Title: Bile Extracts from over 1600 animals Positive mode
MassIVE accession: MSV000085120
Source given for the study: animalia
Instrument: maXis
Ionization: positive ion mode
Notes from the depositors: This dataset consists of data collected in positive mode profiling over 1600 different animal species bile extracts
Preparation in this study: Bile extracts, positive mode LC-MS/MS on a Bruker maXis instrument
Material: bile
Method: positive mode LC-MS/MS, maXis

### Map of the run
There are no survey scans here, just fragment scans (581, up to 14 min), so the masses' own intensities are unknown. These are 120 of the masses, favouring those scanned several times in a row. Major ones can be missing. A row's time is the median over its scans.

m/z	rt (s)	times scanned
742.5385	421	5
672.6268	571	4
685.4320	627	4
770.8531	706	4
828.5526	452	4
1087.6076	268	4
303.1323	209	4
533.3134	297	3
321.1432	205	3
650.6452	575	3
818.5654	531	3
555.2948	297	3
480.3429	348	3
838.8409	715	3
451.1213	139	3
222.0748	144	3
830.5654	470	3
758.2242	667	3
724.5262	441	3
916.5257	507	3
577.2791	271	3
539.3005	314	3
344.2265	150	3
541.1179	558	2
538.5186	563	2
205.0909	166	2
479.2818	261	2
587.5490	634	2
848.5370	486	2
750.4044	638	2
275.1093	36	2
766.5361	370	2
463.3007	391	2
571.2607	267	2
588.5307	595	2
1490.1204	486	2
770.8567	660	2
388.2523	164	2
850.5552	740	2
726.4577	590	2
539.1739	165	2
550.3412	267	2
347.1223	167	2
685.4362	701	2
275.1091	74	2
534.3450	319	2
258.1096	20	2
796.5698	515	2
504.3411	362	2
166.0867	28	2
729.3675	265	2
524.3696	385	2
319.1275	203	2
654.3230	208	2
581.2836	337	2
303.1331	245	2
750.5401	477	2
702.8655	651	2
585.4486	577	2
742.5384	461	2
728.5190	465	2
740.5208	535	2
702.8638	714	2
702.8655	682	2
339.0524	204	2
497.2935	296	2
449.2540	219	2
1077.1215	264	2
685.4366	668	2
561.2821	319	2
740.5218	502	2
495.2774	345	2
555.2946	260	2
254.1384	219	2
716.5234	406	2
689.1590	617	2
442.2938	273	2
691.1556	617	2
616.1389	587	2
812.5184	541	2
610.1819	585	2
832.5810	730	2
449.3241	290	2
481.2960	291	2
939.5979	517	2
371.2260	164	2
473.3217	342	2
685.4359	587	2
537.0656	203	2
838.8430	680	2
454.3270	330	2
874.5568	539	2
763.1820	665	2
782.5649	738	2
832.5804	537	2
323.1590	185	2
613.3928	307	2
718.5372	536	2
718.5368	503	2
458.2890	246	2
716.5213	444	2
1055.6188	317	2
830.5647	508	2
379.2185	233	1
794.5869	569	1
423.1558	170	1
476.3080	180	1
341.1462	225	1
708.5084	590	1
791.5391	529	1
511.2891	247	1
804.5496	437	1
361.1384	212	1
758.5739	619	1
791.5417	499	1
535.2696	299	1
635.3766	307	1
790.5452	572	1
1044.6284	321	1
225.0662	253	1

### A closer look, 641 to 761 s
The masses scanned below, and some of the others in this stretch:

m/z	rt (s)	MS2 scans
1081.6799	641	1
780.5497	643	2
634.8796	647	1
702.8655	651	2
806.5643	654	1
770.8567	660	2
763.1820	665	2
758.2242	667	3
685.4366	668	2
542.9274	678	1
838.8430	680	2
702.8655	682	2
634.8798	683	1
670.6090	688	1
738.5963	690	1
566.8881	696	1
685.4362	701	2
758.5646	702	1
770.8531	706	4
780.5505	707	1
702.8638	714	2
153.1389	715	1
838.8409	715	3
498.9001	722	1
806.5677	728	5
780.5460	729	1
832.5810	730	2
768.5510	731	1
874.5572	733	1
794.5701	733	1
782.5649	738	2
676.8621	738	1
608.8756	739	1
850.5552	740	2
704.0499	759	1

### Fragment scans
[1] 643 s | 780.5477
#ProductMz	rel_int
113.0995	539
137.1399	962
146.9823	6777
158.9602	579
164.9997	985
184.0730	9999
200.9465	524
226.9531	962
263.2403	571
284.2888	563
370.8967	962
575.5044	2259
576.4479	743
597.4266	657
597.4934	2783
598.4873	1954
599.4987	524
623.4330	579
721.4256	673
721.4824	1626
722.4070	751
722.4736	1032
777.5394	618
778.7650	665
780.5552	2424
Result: Ion formula probably C42H80NNaO8P+. (p = 0.62). Class: Glycerophospholipids.
Assigned peaks: 146.9823: C2H5NaO4P+ | 721.4824: C39H71NaO8P+ loss of C3H9N | 722.4736: C38H70NNaO8P+ loss of C4H10 | 780.5552: C42H80NNaO8P+ precursor

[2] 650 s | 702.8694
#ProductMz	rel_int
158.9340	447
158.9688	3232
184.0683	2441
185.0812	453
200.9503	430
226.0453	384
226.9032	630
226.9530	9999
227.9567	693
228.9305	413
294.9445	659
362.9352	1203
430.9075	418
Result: Probably not a sample metabolite as such: salt cluster ion, C10O10F15Na6+. (p = 0.64)

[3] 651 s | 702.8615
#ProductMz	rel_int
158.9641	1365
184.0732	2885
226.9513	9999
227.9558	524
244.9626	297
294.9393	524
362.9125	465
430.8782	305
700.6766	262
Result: Likely salt cluster ion. This scan alone may not settle the call. (p = 0.80)

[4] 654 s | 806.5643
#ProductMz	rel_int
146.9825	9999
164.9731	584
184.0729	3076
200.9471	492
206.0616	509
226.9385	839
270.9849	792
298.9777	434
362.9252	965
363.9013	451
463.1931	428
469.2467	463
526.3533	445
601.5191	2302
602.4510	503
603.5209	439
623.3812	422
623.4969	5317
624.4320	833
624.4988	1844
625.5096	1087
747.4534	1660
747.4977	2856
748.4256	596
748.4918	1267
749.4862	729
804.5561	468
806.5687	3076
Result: Likely the lipid PC 38:6 (C46H80NO8P, [M+H]+). (p = 0.76).
Assigned peaks: 146.9825: C4H4O4P+ | 184.0729: C5H15NO4P+ | 206.0616: C14H8NO+ | 601.5191: C39H69O4+ | 602.4510: C33H65NO6P+ | 624.4320: C35H63NO6P+ | 747.4977: C43H72O8P+ loss of C3H9N | 748.4918: C42H71NO8P+ loss of C4H10 | 806.5687: C46H81NO8P+ precursor

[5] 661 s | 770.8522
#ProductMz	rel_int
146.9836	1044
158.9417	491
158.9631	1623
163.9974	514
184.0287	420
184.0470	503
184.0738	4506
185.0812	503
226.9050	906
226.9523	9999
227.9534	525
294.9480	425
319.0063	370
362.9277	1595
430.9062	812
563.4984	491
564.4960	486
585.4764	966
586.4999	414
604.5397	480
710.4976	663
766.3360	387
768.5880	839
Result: Likely salt cluster ion. This scan alone may not settle the call. (p = 0.88)

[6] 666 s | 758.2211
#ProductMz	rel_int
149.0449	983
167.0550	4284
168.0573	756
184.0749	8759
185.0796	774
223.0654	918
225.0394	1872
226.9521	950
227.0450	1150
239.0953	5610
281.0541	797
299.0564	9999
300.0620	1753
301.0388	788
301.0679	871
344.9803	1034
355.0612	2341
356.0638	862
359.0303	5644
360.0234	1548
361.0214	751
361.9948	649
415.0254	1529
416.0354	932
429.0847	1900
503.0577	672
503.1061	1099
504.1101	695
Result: Likely siloxane background ion. (p = 0.95)

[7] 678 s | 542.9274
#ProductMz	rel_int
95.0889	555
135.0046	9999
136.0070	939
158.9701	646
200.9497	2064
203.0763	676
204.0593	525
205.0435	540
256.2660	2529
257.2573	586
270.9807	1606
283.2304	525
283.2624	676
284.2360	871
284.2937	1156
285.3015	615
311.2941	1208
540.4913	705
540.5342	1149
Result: Likely inorganic or metal-containing ion. This scan alone may not settle the call. (p = 0.62)

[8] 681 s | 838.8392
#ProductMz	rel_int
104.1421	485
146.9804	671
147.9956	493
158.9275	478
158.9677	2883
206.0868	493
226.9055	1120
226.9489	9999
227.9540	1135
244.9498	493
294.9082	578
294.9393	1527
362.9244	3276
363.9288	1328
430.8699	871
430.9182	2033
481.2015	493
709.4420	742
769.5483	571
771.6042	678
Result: Likely salt cluster ion. (p = 0.89)

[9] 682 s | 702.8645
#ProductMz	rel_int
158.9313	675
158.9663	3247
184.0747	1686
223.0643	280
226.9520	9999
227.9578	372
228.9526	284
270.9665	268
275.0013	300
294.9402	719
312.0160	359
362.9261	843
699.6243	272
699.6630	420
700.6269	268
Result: Likely salt cluster ion. (p = 0.64)

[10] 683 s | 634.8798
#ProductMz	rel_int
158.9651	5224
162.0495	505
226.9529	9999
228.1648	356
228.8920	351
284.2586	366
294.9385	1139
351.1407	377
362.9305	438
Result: Likely salt cluster ion. (p = 0.80)

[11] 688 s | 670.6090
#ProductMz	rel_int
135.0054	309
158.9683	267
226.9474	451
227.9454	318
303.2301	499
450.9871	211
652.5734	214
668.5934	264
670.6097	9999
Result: Likely inorganic or metal-containing ion. This scan alone may not settle the call. (p = 0.78)

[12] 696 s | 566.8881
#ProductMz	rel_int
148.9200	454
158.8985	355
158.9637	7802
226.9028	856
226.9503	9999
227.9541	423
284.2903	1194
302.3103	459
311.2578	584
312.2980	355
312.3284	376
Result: Likely salt cluster ion. (p = 0.86)

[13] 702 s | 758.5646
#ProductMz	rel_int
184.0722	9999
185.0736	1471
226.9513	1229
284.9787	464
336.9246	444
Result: PC 34:2, C42H80NO8P, [M+H]+; phosphatidylcholine by its class-specific fragments.
Assigned peaks: 184.0722: C5H15NO4P+

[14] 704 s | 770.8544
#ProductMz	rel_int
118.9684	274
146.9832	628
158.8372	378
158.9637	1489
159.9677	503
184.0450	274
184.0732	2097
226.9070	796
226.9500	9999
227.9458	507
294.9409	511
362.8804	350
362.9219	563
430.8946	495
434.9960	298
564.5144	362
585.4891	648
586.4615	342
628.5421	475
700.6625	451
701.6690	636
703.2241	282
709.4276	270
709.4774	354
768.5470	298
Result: Likely salt cluster ion. This scan alone may not settle the call. (p = 0.88)

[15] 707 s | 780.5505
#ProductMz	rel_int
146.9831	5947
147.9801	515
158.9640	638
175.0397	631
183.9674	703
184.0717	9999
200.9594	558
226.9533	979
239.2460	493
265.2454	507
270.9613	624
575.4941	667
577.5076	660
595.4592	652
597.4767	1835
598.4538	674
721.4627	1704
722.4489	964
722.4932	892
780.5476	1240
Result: C44H79NO8P+; most likely C44H78NO8P as [M+H]+. No structure assigned. (p = 0.98). Class: Glycerophospholipids.
Assigned peaks: 146.9831: C4H4O4P+ | 147.9801: C3H3NO4P+ | 175.0397: C10H7O3+ | 184.0717: C5H15NO4P+ | 598.4538: C34H65NO5P+ | 780.5476: C44H79NO8P+ precursor

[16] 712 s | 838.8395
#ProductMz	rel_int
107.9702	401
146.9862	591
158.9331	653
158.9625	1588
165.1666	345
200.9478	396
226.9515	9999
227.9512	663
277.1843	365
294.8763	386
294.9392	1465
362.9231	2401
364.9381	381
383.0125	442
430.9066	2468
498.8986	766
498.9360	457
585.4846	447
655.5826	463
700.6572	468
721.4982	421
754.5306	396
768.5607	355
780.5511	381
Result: Likely salt cluster ion. (p = 0.89)

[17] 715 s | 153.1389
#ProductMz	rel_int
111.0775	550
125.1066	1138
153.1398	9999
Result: Ion formula probably C9H17N2+. (p = 0.52).
Assigned peaks: 125.1066: C7H13N2+ loss of C2H4 | 153.1398: C9H17N2+ precursor

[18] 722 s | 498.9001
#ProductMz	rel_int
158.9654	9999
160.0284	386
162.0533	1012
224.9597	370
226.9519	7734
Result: Likely salt cluster ion. This scan alone may not settle the call. (p = 0.78)

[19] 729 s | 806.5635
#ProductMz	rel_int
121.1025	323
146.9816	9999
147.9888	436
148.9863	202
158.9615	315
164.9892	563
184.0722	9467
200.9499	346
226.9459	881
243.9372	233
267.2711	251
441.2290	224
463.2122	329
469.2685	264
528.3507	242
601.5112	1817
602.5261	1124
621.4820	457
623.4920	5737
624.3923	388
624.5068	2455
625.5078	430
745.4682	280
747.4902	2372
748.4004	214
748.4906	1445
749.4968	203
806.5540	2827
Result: Ion formula probably C44H82NNaO8P+. (p = 0.74). Class: Glycerophospholipids.
Assigned peaks: 146.9816: C2H5NaO4P+ | 747.4902: C41H73NaO8P+ loss of C3H9N | 748.4906: C40H72NNaO8P+ loss of C4H10

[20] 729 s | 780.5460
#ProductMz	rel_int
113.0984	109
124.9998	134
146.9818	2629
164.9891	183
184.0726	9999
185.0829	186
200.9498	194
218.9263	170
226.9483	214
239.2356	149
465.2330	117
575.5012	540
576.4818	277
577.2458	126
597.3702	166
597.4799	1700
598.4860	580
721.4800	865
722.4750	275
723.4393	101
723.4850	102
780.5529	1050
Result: Ion formula probably C42H80NNaO8P+. (p = 0.62).
Assigned peaks: 146.9818: C2H5NaO4P+ | 721.4800: C39H71NaO8P+ loss of C3H9N | 780.5529: C42H80NNaO8P+ precursor

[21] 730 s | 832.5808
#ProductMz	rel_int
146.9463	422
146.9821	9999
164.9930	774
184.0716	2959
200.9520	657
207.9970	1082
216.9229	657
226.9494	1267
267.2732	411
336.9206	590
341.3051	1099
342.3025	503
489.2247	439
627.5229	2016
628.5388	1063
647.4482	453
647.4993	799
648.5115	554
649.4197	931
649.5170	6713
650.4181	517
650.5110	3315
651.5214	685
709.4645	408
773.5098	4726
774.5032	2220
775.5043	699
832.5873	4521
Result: Ion formula probably C46H84NNaO8P+. This scan alone may not settle the call. (p = 0.76).
Assigned peaks: 146.9821: C2H5NaO4P+ | 207.9970: C3H8NNaO6P+ | 341.3051: C21H41O3+ | 342.3025: C20H40NO3+ | 773.5098: C43H75NaO8P+ loss of C3H9N | 774.5032: C42H74NNaO8P+ loss of C4H10 | 832.5873: C46H84NNaO8P+ precursor

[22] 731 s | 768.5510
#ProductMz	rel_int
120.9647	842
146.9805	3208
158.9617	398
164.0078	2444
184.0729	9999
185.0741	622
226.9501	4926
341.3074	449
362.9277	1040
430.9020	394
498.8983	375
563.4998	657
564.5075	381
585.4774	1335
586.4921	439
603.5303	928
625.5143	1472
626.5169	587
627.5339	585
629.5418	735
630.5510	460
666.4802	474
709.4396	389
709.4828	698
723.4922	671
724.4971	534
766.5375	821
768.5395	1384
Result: Ion formula probably C43H79NO8P+. (p = 0.59). Class: Glycerophospholipids.
Assigned peaks: 184.0729: C5H15NO4P+ | 563.4998: C36H67O4+ | 627.5339: C41H71O4+ | 666.4802: C38H69NO6P+ | 709.4828: C40H70O8P+ loss of C3H9N | 723.4922: C41H72O8P+ loss of C2H7N | 724.4971: C40H71NO8P+ loss of C3H8

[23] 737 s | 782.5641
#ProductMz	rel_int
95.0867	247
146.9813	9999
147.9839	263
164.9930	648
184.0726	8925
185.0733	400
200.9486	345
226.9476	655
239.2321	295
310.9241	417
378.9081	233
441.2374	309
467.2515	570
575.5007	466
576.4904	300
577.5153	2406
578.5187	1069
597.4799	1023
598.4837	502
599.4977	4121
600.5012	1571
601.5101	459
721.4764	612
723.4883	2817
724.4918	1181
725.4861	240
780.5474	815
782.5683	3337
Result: Composition C42H82NNaO8P+; not identified further. (p = 1.00). Class: Glycerophospholipids.
Assigned peaks: 146.9813: C2H5NaO4P+ | 467.2515: C23H41NaO6P+ | 723.4883: C39H73NaO8P+ loss of C3H9N | 782.5683: C42H82NNaO8P+ precursor

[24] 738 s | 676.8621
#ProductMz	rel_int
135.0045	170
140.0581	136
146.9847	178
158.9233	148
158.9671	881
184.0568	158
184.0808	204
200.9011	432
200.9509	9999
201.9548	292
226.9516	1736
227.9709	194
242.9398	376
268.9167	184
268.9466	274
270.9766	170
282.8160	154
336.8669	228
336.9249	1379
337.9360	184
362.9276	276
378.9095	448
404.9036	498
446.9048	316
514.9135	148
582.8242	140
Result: Likely inorganic or metal-containing ion. (p = 0.80)

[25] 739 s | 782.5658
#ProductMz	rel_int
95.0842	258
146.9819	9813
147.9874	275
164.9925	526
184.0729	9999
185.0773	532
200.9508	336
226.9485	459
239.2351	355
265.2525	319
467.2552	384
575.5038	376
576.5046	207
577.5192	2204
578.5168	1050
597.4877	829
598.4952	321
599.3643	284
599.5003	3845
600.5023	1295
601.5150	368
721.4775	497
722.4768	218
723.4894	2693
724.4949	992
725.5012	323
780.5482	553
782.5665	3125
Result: Composition C42H82NNaO8P+; not identified further. (p = 0.97). Class: Glycerophospholipids.
Assigned peaks: 146.9819: C2H5NaO4P+ | 164.9925: C2H7NaO5P+ | 578.5168: C36H68NO4+ | 723.4894: C39H73NaO8P+ loss of C3H9N | 782.5665: C42H82NNaO8P+ precursor

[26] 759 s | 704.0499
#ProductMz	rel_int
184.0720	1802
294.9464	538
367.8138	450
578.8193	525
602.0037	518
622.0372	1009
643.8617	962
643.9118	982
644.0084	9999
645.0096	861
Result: Ion C18H21F3N3O23+; neutral C18H20F3N3O23, RDBE 9; structure open.
Assigned peaks: 644.0084: C15H16F2N3O23+ loss of C3H5F

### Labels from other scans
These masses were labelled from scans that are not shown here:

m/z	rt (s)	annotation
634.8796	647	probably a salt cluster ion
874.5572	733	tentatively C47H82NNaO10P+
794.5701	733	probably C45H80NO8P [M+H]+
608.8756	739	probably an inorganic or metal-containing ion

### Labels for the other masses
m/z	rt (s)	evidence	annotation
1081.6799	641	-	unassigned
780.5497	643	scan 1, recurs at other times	tentatively C42H80NNaO8P+ (perhaps background, or a peak's tail)
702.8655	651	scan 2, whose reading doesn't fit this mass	unassigned
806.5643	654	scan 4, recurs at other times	likely PC 38:6, C46H80NO8P [M+H]+ (perhaps background, or a peak's tail)
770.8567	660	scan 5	probably a salt cluster ion
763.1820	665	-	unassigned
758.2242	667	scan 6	probably a siloxane background ion
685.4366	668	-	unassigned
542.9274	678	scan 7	probably an inorganic or metal-containing ion
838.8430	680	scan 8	probably a salt cluster ion
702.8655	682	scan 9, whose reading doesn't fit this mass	unassigned
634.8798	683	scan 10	probably a salt cluster ion
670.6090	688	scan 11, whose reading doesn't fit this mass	unassigned
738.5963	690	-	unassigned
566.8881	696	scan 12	probably a salt cluster ion
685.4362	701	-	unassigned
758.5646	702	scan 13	PC 34:2, C42H80NO8P [M+H]+
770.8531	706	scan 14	probably a salt cluster ion
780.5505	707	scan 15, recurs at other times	probably C44H78NO8P [M+H]+ (perhaps background, or a peak's tail)
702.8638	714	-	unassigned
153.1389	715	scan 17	tentatively C9H17N2+
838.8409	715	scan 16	probably a salt cluster ion
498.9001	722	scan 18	probably a salt cluster ion
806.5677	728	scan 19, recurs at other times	tentatively C44H82NNaO8P+ (perhaps background, or a peak's tail)
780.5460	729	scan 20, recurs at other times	tentatively C42H80NNaO8P+ (perhaps background, or a peak's tail)
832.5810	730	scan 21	tentatively C46H84NNaO8P+
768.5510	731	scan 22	tentatively C43H79NO8P+
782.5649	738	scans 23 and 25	C42H82NNaO8P+
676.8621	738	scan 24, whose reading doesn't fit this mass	unassigned
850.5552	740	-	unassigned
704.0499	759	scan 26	C18H21F3N3O23+